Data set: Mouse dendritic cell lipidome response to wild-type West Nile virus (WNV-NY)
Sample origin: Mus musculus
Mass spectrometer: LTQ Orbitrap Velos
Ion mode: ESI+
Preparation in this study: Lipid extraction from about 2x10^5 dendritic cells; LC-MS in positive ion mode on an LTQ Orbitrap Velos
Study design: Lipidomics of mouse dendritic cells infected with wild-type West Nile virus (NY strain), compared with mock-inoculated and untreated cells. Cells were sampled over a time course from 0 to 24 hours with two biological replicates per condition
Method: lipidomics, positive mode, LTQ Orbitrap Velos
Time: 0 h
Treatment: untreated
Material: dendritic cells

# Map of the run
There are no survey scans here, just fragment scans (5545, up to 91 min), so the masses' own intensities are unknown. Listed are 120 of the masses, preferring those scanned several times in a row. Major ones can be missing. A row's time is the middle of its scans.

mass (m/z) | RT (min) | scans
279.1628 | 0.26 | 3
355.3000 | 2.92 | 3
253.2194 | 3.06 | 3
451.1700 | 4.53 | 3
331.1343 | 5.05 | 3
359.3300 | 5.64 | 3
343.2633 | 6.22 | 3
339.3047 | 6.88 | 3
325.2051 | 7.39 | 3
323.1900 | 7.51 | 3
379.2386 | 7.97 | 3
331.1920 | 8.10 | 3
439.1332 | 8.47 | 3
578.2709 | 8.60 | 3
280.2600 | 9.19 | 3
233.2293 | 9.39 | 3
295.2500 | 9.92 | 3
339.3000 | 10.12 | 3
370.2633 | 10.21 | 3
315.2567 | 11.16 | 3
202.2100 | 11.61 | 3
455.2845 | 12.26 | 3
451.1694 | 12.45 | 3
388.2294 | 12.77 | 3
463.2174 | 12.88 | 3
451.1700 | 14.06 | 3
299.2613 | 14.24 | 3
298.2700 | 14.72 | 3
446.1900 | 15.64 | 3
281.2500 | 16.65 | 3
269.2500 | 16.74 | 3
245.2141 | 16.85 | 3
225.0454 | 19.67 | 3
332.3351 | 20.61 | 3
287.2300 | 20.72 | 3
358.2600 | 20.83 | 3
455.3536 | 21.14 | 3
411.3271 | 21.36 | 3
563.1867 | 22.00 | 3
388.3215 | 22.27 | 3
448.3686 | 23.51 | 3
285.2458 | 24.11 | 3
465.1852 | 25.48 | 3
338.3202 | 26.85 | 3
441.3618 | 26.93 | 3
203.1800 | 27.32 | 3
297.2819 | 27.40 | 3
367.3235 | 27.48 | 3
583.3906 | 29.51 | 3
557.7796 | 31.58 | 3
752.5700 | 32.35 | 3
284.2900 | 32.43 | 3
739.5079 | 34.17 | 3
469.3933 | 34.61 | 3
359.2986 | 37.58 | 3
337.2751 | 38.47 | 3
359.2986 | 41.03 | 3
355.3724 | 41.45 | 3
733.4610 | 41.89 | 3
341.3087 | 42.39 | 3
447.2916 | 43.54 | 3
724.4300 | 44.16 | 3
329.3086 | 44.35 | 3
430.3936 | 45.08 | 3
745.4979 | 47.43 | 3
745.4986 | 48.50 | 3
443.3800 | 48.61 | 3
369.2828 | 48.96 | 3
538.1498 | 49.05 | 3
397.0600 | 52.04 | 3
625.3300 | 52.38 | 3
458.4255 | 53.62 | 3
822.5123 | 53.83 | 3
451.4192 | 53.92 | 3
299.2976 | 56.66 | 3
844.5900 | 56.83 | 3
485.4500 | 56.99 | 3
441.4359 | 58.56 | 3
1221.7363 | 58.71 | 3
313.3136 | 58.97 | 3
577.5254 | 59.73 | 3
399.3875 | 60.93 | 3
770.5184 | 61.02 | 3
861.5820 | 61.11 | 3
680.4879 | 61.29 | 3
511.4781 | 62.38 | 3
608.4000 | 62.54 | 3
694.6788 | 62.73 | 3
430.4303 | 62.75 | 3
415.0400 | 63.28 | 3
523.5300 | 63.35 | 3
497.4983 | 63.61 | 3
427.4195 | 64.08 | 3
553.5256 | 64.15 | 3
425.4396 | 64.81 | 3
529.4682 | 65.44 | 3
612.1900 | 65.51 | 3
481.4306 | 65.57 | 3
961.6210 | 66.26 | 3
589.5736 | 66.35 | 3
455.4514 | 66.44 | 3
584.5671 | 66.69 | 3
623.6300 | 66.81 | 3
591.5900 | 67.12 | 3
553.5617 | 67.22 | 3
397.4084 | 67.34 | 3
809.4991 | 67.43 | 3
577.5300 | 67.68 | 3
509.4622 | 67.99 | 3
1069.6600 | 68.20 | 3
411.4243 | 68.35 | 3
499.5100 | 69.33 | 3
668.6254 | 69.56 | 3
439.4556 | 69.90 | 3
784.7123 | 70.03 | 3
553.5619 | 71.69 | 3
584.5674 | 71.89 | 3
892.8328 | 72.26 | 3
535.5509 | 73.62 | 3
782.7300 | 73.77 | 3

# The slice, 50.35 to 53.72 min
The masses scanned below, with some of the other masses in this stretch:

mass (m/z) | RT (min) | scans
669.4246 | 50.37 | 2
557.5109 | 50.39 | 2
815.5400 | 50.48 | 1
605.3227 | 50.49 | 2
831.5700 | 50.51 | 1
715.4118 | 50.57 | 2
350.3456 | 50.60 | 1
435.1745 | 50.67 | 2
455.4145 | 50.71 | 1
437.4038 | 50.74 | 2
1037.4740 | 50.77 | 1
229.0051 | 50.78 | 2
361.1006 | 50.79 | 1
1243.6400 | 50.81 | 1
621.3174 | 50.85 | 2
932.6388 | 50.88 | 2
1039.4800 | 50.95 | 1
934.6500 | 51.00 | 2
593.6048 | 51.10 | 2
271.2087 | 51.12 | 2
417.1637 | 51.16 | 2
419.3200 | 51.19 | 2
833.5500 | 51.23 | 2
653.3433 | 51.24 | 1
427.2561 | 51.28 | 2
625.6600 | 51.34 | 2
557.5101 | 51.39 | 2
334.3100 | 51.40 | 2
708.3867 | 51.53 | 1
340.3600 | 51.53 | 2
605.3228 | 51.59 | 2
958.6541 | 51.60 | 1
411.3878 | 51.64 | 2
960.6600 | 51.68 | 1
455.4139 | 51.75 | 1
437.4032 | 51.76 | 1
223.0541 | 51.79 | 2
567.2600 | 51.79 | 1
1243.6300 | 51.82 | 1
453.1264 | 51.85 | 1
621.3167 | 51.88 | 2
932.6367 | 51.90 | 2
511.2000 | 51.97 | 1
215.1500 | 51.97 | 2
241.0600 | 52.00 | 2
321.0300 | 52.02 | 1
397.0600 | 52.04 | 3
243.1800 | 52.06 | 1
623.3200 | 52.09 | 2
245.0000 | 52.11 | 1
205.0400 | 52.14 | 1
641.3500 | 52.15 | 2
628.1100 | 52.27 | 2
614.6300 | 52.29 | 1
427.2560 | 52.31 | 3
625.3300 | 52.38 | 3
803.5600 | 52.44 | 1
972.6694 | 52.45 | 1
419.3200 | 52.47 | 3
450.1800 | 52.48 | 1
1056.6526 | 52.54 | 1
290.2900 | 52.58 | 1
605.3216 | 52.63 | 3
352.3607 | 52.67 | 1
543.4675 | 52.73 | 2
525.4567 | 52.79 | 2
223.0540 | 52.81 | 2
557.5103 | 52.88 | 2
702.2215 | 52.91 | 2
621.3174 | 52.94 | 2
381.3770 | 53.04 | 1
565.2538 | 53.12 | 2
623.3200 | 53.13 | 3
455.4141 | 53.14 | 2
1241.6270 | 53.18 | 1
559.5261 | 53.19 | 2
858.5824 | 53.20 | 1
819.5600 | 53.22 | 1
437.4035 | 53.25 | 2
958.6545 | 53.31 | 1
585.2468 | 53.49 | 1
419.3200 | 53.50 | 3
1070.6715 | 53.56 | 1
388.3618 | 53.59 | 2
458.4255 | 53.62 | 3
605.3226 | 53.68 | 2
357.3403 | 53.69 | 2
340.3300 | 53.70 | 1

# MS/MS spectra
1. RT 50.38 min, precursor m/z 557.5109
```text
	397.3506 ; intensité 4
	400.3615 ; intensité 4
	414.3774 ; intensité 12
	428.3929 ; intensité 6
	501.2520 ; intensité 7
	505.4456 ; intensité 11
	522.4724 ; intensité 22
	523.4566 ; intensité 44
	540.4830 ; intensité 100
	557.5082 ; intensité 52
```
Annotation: Likely formula C36H64N2O2 ([M+H]+, ion C36H65N2O2+). Estimated probability 0.91.
Peak formulas, by exact mass:
397.3506 = C28H45O+
414.3774 = C28H48NO+
428.3929 = C29H50NO+
522.4724 = C36H60NO+ (H2O + NH3 lost)
540.4830 = C36H62NO2+ (NH3 lost)
557.5082 = C36H65N2O2+ (precursor)

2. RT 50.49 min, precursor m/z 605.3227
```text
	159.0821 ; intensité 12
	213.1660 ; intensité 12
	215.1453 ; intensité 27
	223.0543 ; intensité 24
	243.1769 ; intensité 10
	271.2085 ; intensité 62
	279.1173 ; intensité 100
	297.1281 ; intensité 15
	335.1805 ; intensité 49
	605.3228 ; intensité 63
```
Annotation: [M+H]+ of C33H50O6P2: Bis (2,4-di-tert-butylphenyl) pentaerythritol diphosphite, CC(C)(C)c1ccc(OP2OCC3(CO2)COP(Oc2ccc(C(C)(C)C)cc2C(C)(C)C)OC3)c(C(C)(C)C)c1, or an isomer much like it. Estimated probability 0.91. Likely class: Benzene and substituted derivatives.
Chance of each structure for C33H50O6P2 [M+H]+:
Bis (2,4-di-tert-butylphenyl) pentaerythritol diphosphite, CC(C)(C)c1ccc(OP2OCC3(CO2)COP(Oc2ccc(C(C)(C)C)cc2C(C)(C)C)OC3)c(C(C)(C)C)c1 (41%)
other (59%)
Peak formulas, by exact mass:
159.0821 = C11H11O+
213.1660 = C16H21+
215.1453 = C15H19O+
243.1769 = C17H23O+
271.2085 = C19H27O+
605.3228 = C33H51O6P2+ (precursor)

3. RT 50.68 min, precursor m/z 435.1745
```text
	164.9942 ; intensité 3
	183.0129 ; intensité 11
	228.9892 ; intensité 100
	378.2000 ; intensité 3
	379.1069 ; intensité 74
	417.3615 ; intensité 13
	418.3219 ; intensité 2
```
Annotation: Ion formula C19H33O7P2+; adduct and structure open. This scan alone may not settle the call.

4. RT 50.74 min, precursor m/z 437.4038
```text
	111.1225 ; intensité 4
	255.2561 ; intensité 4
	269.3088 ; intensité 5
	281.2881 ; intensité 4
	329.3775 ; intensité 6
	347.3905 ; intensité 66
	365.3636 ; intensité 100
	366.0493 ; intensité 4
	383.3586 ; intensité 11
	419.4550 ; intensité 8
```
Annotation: Best ion formula, uncertain: C28H53O3+. This scan alone may not settle the call. Much of the strong signal is not assigned to this ion.

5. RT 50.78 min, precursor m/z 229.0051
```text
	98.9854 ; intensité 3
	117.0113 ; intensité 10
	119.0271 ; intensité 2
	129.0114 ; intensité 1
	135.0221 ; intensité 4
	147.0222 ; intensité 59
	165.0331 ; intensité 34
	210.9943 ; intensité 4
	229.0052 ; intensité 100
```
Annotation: Best ion formula, uncertain: C5H11O6P2+. Estimated probability 0.59.
Peak formulas, by exact mass:
135.0221 = C4H8O3P+ (CH3O3P lost)
147.0222 = C5H8O3P+ (H3O3P lost)
210.9943 = C5H9O5P2+ (H2O lost)
229.0052 = C5H11O6P2+ (precursor)

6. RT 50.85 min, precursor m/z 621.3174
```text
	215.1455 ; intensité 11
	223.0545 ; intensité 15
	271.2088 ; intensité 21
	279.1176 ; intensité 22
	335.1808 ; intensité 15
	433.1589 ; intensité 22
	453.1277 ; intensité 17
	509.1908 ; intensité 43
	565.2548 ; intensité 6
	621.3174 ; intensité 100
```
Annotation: Likely formula C33H50O7P2 ([M+H]+, ion C33H51O7P2+). Estimated probability 0.96. Likely class: Benzene and substituted derivatives.
Peak formulas, by exact mass:
215.1455 = C15H19O+
271.2088 = C19H27O+
433.1589 = C19H31O7P2+
453.1277 = C21H27O7P2+
509.1908 = C25H35O7P2+
565.2548 = C29H43O7P2+ (C4H8 lost)
621.3174 = C33H51O7P2+ (precursor)

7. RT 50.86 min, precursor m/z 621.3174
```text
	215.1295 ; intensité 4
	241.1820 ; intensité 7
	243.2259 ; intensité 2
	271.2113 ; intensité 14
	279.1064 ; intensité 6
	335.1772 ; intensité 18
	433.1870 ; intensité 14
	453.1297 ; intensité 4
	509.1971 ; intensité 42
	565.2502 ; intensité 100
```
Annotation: Likely formula C33H50O7P2 ([M+H]+, ion C33H51O7P2+). Estimated probability 0.89. Likely class: Benzene and substituted derivatives. This scan alone may not settle the call.
Chance of each structure for C33H50O7P2 [M+H]+:
CC(C)(C)c1ccc(OP2OCC3(CO2)COP(=O)(Oc2ccc(C(C)(C)C)cc2C(C)(C)C)OC3)c(C(C)(C)C)c1 (29%)
CC(C)(C)c1ccc(OP2(=O)OCC3(CO2)COP(=O)(c2ccc(C(C)(C)C)cc2C(C)(C)C)OC3)c(C(C)(C)C)c1 (in silico) (3%)
other (68%)
Peak formulas, by exact mass:
241.1820 = C14H25O3+
271.2113 = C19H27O+
453.1297 = C21H27O7P2+
565.2502 = C29H43O7P2+ (C4H8 lost)

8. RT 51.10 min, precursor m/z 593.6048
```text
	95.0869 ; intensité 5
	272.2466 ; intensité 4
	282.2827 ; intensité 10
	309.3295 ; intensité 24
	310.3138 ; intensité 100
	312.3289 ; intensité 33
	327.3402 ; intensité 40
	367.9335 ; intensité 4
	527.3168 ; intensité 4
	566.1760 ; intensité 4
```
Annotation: Best ion formula, uncertain: C38H77N2O2+. This scan alone may not settle the call. Estimated probability 0.66.
Chance of each structure for C38H76N2O2 [M+H]+:
CCCCCCCCCCCCCCCCCC(=O)NCCNC(=O)CCCCCCCCCCCCCCCCC (16%)
other (84%)
Peak formulas, by exact mass:
95.0869 = C7H11+
282.2827 = C18H36NO+
309.3295 = C20H41N2+
310.3138 = C20H40NO+
312.3289 = C20H42NO+
327.3402 = C20H43N2O+

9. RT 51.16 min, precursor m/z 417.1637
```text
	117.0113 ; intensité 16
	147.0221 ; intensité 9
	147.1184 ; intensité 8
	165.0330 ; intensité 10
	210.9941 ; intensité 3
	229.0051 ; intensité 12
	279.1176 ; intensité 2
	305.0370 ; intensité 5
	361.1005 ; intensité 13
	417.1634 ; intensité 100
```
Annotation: [M+H]+ of C19H30O6P2; a weak lead is CC(C)(C)c1ccc(OP2OCC3(COP(O)OC3)CO2)c(C(C)(C)C)c1 or something close to it. Estimated probability 0.51.
Chance of each structure for C19H30O6P2 [M+H]+:
CC(C)(C)c1ccc(OP2OCC3(COP(O)OC3)CO2)c(C(C)(C)C)c1 (35%)
other (65%)
Peak formulas, by exact mass:
147.0221 = C5H8O3P+
147.1184 = C11H15+
305.0370 = C11H15O6P2+
361.1005 = C15H23O6P2+ (C4H8 lost)
417.1634 = C19H31O6P2+ (precursor)

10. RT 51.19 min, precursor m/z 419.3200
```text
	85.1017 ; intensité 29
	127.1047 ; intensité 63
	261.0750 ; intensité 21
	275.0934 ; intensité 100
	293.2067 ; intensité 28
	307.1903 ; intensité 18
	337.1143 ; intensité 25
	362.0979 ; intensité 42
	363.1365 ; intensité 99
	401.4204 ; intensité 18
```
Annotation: Best ion formula, uncertain: C26H43O4+. This scan alone may not settle the call. Much of the strong signal is not assigned to this ion.

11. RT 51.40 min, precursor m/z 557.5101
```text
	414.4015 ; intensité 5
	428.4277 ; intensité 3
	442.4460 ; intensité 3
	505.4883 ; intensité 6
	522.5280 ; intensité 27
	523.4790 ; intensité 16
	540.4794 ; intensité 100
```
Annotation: Likely formula C36H64N2O2 ([M+H]+, ion C36H65N2O2+). This scan alone may not settle the call. Estimated probability 0.86.
Peak formulas, by exact mass:
540.4794 = C36H62NO2+ (NH3 lost)

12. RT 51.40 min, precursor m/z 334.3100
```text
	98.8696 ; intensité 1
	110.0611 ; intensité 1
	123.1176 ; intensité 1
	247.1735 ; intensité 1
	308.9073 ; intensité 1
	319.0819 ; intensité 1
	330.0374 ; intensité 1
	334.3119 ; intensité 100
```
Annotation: Best ion formula, uncertain: C22H40NO+.

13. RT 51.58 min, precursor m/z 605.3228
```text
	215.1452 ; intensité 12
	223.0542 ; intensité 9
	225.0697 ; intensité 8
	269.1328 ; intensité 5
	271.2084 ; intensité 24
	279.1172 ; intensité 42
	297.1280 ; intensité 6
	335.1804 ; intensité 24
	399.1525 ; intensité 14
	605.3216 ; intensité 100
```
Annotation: [M+H]+ of C33H50O6P2: Bis (2,4-di-tert-butylphenyl) pentaerythritol diphosphite, CC(C)(C)c1ccc(OP2OCC3(CO2)COP(Oc2ccc(C(C)(C)C)cc2C(C)(C)C)OC3)c(C(C)(C)C)c1, or an isomer much like it. Estimated probability 0.90. Likely class: Benzene and substituted derivatives.
Chance of each structure for C33H50O6P2 [M+H]+:
Bis (2,4-di-tert-butylphenyl) pentaerythritol diphosphite, CC(C)(C)c1ccc(OP2OCC3(CO2)COP(Oc2ccc(C(C)(C)C)cc2C(C)(C)C)OC3)c(C(C)(C)C)c1 (41%)
other (59%)
Peak formulas, by exact mass:
215.1452 = C15H19O+
271.2084 = C19H27O+
399.1525 = C19H29O5P2+
605.3216 = C33H51O6P2+ (precursor)

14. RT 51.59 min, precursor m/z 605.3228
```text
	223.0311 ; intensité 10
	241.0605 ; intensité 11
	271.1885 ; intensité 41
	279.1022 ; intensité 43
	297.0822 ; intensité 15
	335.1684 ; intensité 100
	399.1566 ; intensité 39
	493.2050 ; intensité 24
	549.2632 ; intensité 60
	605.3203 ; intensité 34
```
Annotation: [M+H]+ of C33H50O6P2, probably Bis (2,4-di-tert-butylphenyl) pentaerythritol diphosphite, CC(C)(C)c1ccc(OP2OCC3(CO2)COP(Oc2ccc(C(C)(C)C)cc2C(C)(C)C)OC3)c(C(C)(C)C)c1. Estimated probability 0.73. Likely class: Benzene and substituted derivatives. This scan alone may not settle the call.
Chance of each structure for C33H50O6P2 [M+H]+:
Bis (2,4-di-tert-butylphenyl) pentaerythritol diphosphite, CC(C)(C)c1ccc(OP2OCC3(CO2)COP(Oc2ccc(C(C)(C)C)cc2C(C)(C)C)OC3)c(C(C)(C)C)c1 (73%)
other (27%)
Peak formulas, by exact mass:
399.1566 = C19H29O5P2+ (*P1OCC2(CO1)COP(Oc1ccc(C(C)(C)C)cc1C(C)(C)C)OC2)
549.2632 = C29H43O6P2+ (C4H8 lost)
605.3203 = C33H51O6P2+ (precursor)

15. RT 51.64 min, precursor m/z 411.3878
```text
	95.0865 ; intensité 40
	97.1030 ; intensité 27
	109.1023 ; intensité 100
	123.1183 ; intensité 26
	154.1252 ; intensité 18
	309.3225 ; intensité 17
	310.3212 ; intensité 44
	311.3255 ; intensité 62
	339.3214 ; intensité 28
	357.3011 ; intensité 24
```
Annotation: Best ion formula, uncertain: C26H51O3+. This scan alone may not settle the call.

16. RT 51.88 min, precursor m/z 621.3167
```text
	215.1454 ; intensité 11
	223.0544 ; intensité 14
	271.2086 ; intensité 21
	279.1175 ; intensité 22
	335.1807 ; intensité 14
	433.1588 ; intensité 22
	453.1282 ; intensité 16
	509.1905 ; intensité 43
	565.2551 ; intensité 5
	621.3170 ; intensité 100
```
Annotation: Likely formula C33H50O7P2 ([M+H]+, ion C33H51O7P2+). Estimated probability 0.96. Likely class: Benzene and substituted derivatives.
Peak formulas, by exact mass:
215.1454 = C15H19O+
271.2086 = C19H27O+
433.1588 = C19H31O7P2+
453.1282 = C21H27O7P2+
509.1905 = C25H35O7P2+
565.2551 = C29H43O7P2+ (C4H8 lost)
621.3170 = C33H51O7P2+ (precursor)

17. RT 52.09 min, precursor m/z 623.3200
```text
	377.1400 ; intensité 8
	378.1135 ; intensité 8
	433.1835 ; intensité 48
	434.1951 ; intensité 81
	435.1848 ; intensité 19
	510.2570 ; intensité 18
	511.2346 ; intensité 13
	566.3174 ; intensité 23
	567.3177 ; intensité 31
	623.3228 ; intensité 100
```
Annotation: Best ion formula, uncertain: C33H51O7P2+. The selected precursor is its M+2 isotope peak.

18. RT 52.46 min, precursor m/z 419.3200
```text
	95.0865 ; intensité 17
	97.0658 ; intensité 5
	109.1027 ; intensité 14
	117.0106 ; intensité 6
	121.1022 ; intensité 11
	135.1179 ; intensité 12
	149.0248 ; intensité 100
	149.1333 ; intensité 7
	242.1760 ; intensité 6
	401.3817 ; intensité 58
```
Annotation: Best ion formula, uncertain: C26H43O4+. This scan alone may not settle the call. Estimated probability 0.61.
Peak formulas, by exact mass:
95.0865 = C7H11+
97.0658 = C6H9O+
109.1027 = C8H13+
121.1022 = C9H13+
135.1179 = C10H15+
149.0248 = C8H5O3+
149.1333 = C11H17+

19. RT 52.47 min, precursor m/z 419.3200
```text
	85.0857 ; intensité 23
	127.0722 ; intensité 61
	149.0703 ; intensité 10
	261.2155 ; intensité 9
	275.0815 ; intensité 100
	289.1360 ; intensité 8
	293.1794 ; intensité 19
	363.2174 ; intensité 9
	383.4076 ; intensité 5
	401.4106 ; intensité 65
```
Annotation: Best ion formula, uncertain: C26H43O4+. This scan alone may not settle the call. Much of the strong signal is not assigned to this ion.

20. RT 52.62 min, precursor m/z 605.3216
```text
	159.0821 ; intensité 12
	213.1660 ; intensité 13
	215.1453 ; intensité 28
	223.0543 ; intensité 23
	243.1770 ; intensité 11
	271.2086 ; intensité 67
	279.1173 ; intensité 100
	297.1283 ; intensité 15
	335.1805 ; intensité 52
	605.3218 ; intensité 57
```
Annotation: [M+H]+ of C33H50O6P2: Bis (2,4-di-tert-butylphenyl) pentaerythritol diphosphite, CC(C)(C)c1ccc(OP2OCC3(CO2)COP(Oc2ccc(C(C)(C)C)cc2C(C)(C)C)OC3)c(C(C)(C)C)c1, or an isomer much like it. Estimated probability 0.91. Likely class: Benzene and substituted derivatives.
Chance of each structure for C33H50O6P2 [M+H]+:
Bis (2,4-di-tert-butylphenyl) pentaerythritol diphosphite, CC(C)(C)c1ccc(OP2OCC3(CO2)COP(Oc2ccc(C(C)(C)C)cc2C(C)(C)C)OC3)c(C(C)(C)C)c1 (41%)
other (59%)
Peak formulas, by exact mass:
159.0821 = C11H11O+
213.1660 = C16H21+
215.1453 = C15H19O+
243.1770 = C17H23O+
271.2086 = C19H27O+
605.3218 = C33H51O6P2+ (precursor)

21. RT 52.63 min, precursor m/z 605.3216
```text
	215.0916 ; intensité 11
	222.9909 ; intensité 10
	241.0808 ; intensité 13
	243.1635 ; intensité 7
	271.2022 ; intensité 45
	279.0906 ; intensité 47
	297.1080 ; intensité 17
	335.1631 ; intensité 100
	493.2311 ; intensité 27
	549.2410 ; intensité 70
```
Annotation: Ion formula C33H51O6P2+; adduct and structure open. This scan alone may not settle the call.

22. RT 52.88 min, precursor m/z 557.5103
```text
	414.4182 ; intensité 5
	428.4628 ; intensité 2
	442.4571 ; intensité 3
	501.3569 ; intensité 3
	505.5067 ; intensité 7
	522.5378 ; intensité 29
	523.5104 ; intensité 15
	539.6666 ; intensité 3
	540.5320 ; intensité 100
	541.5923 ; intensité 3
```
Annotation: Ion formula C36H65N2O2+; adduct and structure open. This scan alone may not settle the call. Much of the strong signal is not assigned to this ion.

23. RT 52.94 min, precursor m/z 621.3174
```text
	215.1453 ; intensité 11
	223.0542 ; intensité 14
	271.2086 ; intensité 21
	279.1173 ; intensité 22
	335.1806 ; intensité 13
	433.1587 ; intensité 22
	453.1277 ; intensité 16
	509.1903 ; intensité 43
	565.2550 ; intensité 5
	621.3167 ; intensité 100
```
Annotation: Likely formula C33H50O7P2 ([M+H]+, ion C33H51O7P2+). Estimated probability 0.96. Likely class: Benzene and substituted derivatives.
Peak formulas, by exact mass:
215.1453 = C15H19O+
271.2086 = C19H27O+
433.1587 = C19H31O7P2+
453.1277 = C21H27O7P2+
509.1903 = C25H35O7P2+
565.2550 = C29H43O7P2+ (C4H8 lost)
621.3167 = C33H51O7P2+ (precursor)

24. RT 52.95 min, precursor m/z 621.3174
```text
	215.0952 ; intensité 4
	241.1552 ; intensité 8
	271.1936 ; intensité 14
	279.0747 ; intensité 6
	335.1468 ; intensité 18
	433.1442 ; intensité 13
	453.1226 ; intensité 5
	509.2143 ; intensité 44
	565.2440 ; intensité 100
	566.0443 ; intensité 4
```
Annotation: Ion formula C33H51O7P2+; adduct and structure open. This scan alone may not settle the call.

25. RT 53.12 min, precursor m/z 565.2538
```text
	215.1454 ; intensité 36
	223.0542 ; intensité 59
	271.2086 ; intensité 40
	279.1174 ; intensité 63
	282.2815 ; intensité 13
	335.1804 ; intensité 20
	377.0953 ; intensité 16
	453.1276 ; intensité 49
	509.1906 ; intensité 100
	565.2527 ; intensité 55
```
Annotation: Best ion formula, uncertain: C29H43O7P2+. Estimated probability 0.58.
Peak formulas, by exact mass:
215.1454 = C15H19O+
271.2086 = C19H27O+
377.0953 = C15H23O7P2+
453.1276 = C21H27O7P2+
509.1906 = C25H35O7P2+ (C4H8 lost)
565.2527 = C29H43O7P2+ (precursor)

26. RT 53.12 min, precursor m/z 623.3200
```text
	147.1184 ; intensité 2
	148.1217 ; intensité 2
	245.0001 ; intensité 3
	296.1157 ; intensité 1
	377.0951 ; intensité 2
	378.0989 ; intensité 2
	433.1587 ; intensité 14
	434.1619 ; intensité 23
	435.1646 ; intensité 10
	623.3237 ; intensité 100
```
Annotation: Best ion formula, uncertain: C33H51O7P2+. The selected precursor is its M+2 isotope peak. Estimated probability 0.55.

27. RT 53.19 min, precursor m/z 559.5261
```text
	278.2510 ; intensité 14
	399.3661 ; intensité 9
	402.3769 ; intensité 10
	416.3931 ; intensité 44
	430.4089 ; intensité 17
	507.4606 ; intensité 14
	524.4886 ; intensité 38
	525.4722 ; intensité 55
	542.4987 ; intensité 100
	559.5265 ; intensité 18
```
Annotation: Best ion formula, uncertain: C36H67N2O2+. Estimated probability 0.81.
Peak formulas, by exact mass:
278.2510 = C18H32NO+
399.3661 = C28H47O+
402.3769 = C27H48NO+
416.3931 = C28H50NO+
430.4089 = C29H52NO+
524.4886 = C36H62NO+ (H2O + NH3 lost)
542.4987 = C36H64NO2+ (NH3 lost)
559.5265 = C36H67N2O2+ (precursor)

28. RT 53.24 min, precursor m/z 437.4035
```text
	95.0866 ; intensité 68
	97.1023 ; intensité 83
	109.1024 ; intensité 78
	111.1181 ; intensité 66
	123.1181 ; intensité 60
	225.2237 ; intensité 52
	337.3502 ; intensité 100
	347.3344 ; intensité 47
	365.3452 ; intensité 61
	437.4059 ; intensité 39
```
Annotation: Best ion formula, uncertain: C28H53O3+. Estimated probability 0.72.
Peak formulas, by exact mass:
95.0866 = C7H11+
97.1023 = C7H13+
109.1024 = C8H13+
111.1181 = C8H15+
123.1181 = C9H15+
225.2237 = C15H29O+
337.3502 = C23H45O+
347.3344 = C24H43O+ (C4H10O2 lost)
365.3452 = C24H45O2+ (C4H8O lost)
437.4059 = C28H53O3+ (precursor)

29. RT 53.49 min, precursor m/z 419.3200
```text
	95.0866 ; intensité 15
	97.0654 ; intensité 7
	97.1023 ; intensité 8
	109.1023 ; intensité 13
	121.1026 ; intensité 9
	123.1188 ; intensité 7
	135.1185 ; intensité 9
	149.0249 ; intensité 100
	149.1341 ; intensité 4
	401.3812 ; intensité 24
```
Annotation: Best ion formula, uncertain: C26H43O4+. This scan alone may not settle the call. Estimated probability 0.59.
Peak formulas, by exact mass:
95.0866 = C7H11+
97.0654 = C6H9O+
97.1023 = C7H13+
109.1023 = C8H13+
121.1026 = C9H13+
123.1188 = C9H15+
135.1185 = C10H15+
149.0249 = C8H5O3+

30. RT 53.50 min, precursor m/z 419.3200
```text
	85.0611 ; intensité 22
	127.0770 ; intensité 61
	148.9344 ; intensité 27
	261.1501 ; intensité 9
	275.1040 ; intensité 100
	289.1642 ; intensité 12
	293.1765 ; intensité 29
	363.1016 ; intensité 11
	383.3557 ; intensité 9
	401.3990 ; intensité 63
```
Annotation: Best ion formula, uncertain: C26H43O4+. This scan alone may not settle the call. Much of the strong signal is not assigned to this ion.

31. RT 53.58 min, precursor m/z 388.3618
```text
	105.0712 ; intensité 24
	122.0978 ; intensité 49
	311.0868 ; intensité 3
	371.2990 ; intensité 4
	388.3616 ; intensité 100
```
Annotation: Likely formula C26H45NO ([M+H]+, ion C26H46NO+). Estimated probability 0.98. Likely class: Fatty Acyls.
Chance of each structure for C26H45NO [M+H]+:
N-(2-phenylethyl)octadecanamide, CCCCCCCCCCCCCCCCCC(=O)NCCc1ccccc1 (in silico) (17%)
other (83%)
Peak formulas, by exact mass:
105.0712 = C8H9+
122.0978 = C8H12N+
388.3616 = C26H46NO+ (precursor)

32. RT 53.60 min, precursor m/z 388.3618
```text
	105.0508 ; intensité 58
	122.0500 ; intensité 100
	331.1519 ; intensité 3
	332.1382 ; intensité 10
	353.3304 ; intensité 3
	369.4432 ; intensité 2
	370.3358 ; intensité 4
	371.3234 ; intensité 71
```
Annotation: Ion formula C26H46NO+; adduct and structure open. This scan alone may not settle the call. Much of the strong signal is not assigned to this ion.

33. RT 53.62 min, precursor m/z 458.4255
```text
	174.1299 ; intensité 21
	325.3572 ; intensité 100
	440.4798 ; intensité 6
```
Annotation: Best ion formula, uncertain: C27H56NO4+. This scan alone may not settle the call.

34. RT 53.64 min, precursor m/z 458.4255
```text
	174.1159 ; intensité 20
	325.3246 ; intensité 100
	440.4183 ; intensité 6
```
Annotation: Best ion formula, uncertain: C27H56NO4+. This scan alone may not settle the call. Much of the strong signal is not assigned to this ion.

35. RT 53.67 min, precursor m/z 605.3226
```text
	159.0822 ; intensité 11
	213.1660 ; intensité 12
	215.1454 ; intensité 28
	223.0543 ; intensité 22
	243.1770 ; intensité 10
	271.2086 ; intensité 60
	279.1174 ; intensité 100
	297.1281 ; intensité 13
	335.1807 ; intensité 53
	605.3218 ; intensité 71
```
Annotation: [M+H]+ of C33H50O6P2: Bis (2,4-di-tert-butylphenyl) pentaerythritol diphosphite, CC(C)(C)c1ccc(OP2OCC3(CO2)COP(Oc2ccc(C(C)(C)C)cc2C(C)(C)C)OC3)c(C(C)(C)C)c1, or an isomer much like it. Estimated probability 0.92. Likely class: Benzene and substituted derivatives.
Chance of each structure for C33H50O6P2 [M+H]+:
Bis (2,4-di-tert-butylphenyl) pentaerythritol diphosphite, CC(C)(C)c1ccc(OP2OCC3(CO2)COP(Oc2ccc(C(C)(C)C)cc2C(C)(C)C)OC3)c(C(C)(C)C)c1 (41%)
other (59%)
Peak formulas, by exact mass:
159.0822 = C11H11O+
213.1660 = C16H21+
215.1454 = C15H19O+
243.1770 = C17H23O+
271.2086 = C19H27O+
605.3218 = C33H51O6P2+ (precursor)

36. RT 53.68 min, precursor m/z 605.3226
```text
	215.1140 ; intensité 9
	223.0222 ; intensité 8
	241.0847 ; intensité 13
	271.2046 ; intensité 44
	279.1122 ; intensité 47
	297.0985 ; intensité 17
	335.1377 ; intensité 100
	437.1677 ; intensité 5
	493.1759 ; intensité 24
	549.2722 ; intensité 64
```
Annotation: [M+H]+ of C33H50O6P2, probably Bis (2,4-di-tert-butylphenyl) pentaerythritol diphosphite, CC(C)(C)c1ccc(OP2OCC3(CO2)COP(Oc2ccc(C(C)(C)C)cc2C(C)(C)C)OC3)c(C(C)(C)C)c1. Estimated probability 0.73. Likely class: Benzene and substituted derivatives. This scan alone may not settle the call.
Chance of each structure for C33H50O6P2 [M+H]+:
Bis (2,4-di-tert-butylphenyl) pentaerythritol diphosphite, CC(C)(C)c1ccc(OP2OCC3(CO2)COP(Oc2ccc(C(C)(C)C)cc2C(C)(C)C)OC3)c(C(C)(C)C)c1 (73%)
other (27%)
Peak formulas, by exact mass:
437.1677 = C22H31O5P2+

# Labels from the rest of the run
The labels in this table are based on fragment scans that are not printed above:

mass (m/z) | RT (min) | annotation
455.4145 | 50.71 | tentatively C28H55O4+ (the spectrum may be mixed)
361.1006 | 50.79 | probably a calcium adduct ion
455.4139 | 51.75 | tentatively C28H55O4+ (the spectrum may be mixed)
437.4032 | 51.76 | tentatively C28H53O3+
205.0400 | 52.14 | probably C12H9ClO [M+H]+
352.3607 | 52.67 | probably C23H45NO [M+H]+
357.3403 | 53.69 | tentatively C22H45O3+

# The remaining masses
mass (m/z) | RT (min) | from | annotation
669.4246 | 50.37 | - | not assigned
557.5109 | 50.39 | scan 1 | probably C36H64N2O2 [M+H]+
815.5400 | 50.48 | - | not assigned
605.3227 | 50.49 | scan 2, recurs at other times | Bis (2,4-di-tert-butylphenyl) pentaerythritol diphosphite or an isomer, C33H50O6P2 [M+H]+, usually a lab contaminant (perhaps background, or a peak's tail)
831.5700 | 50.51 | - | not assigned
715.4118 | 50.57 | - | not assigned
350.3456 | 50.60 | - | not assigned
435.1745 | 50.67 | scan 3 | probably C19H33O7P2+
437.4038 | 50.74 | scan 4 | tentatively C28H53O3+ (the spectrum may be mixed)
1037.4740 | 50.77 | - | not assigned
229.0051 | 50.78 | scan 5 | tentatively C5H11O6P2+
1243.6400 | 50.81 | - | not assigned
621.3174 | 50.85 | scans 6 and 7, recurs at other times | probably C33H50O7P2 [M+H]+ (perhaps background, or a peak's tail)
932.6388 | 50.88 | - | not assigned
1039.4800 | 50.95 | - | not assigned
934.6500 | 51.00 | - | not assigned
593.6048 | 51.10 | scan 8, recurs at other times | tentatively C38H77N2O2+ (perhaps background, or a peak's tail)
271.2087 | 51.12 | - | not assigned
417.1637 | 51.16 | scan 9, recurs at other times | tentatively CC(C)(C)c1ccc(OP2OCC3(COP(O)OC3)CO2)c(C(C)(C)C)c1 or an isomer, C19H30O6P2 [M+H]+, usually a lab contaminant (perhaps background, or a peak's tail)
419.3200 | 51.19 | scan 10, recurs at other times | tentatively C26H43O4+ (the spectrum may be mixed) (perhaps background, or a peak's tail)
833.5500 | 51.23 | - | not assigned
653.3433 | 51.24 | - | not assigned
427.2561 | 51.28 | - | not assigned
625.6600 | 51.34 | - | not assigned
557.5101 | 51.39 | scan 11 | probably C36H64N2O2 [M+H]+
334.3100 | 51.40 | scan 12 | tentatively C22H40NO+
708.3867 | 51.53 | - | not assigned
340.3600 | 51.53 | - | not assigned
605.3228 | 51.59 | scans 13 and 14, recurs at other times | Bis (2,4-di-tert-butylphenyl) pentaerythritol diphosphite or an isomer, C33H50O6P2 [M+H]+, usually a lab contaminant (perhaps background, or a peak's tail)
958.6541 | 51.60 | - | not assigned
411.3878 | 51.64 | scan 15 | tentatively C26H51O3+
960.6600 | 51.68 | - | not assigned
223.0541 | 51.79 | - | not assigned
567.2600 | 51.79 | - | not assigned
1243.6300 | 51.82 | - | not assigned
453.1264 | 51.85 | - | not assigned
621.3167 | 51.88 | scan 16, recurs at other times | probably C33H50O7P2 [M+H]+ (perhaps background, or a peak's tail)
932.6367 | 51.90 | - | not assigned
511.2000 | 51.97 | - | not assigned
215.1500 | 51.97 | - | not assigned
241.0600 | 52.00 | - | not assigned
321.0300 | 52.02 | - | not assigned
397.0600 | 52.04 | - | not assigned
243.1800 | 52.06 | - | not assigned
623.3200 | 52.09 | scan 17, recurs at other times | perhaps an isotope peak of C33H51O7P2+ (perhaps background, or a peak's tail)
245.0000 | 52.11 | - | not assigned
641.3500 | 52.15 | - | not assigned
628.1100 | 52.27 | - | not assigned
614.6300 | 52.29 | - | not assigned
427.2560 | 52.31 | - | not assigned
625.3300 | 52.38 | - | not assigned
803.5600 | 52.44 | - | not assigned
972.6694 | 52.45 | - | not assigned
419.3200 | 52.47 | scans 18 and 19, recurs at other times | tentatively C26H43O4+ (perhaps background, or a peak's tail)
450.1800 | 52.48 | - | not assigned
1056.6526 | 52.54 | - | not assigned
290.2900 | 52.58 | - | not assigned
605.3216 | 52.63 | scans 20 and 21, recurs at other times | Bis (2,4-di-tert-butylphenyl) pentaerythritol diphosphite or an isomer, C33H50O6P2 [M+H]+, usually a lab contaminant (perhaps background, or a peak's tail)
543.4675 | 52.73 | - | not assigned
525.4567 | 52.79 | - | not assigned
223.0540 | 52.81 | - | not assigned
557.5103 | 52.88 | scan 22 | probably C36H65N2O2+ (the spectrum may be mixed)
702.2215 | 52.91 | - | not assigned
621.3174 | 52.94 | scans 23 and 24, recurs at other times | probably C33H50O7P2 [M+H]+ (perhaps background, or a peak's tail)
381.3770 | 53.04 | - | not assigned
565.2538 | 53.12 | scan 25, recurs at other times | tentatively C29H43O7P2+ (perhaps background, or a peak's tail)
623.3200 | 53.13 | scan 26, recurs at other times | perhaps an isotope peak of C33H51O7P2+ (perhaps background, or a peak's tail)
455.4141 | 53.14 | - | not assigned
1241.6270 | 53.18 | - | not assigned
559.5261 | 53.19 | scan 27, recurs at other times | tentatively C36H67N2O2+ (perhaps background, or a peak's tail)
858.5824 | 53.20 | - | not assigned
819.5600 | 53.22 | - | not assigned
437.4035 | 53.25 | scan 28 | tentatively C28H53O3+
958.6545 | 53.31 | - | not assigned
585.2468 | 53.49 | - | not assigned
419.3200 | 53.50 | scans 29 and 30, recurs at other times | tentatively C26H43O4+ (perhaps background, or a peak's tail)
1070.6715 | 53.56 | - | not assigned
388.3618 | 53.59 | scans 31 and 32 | probably C26H45NO [M+H]+
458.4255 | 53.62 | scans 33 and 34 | tentatively C27H56NO4+
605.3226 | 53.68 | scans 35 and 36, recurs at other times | Bis (2,4-di-tert-butylphenyl) pentaerythritol diphosphite or an isomer, C33H50O6P2 [M+H]+, usually a lab contaminant (perhaps background, or a peak's tail)
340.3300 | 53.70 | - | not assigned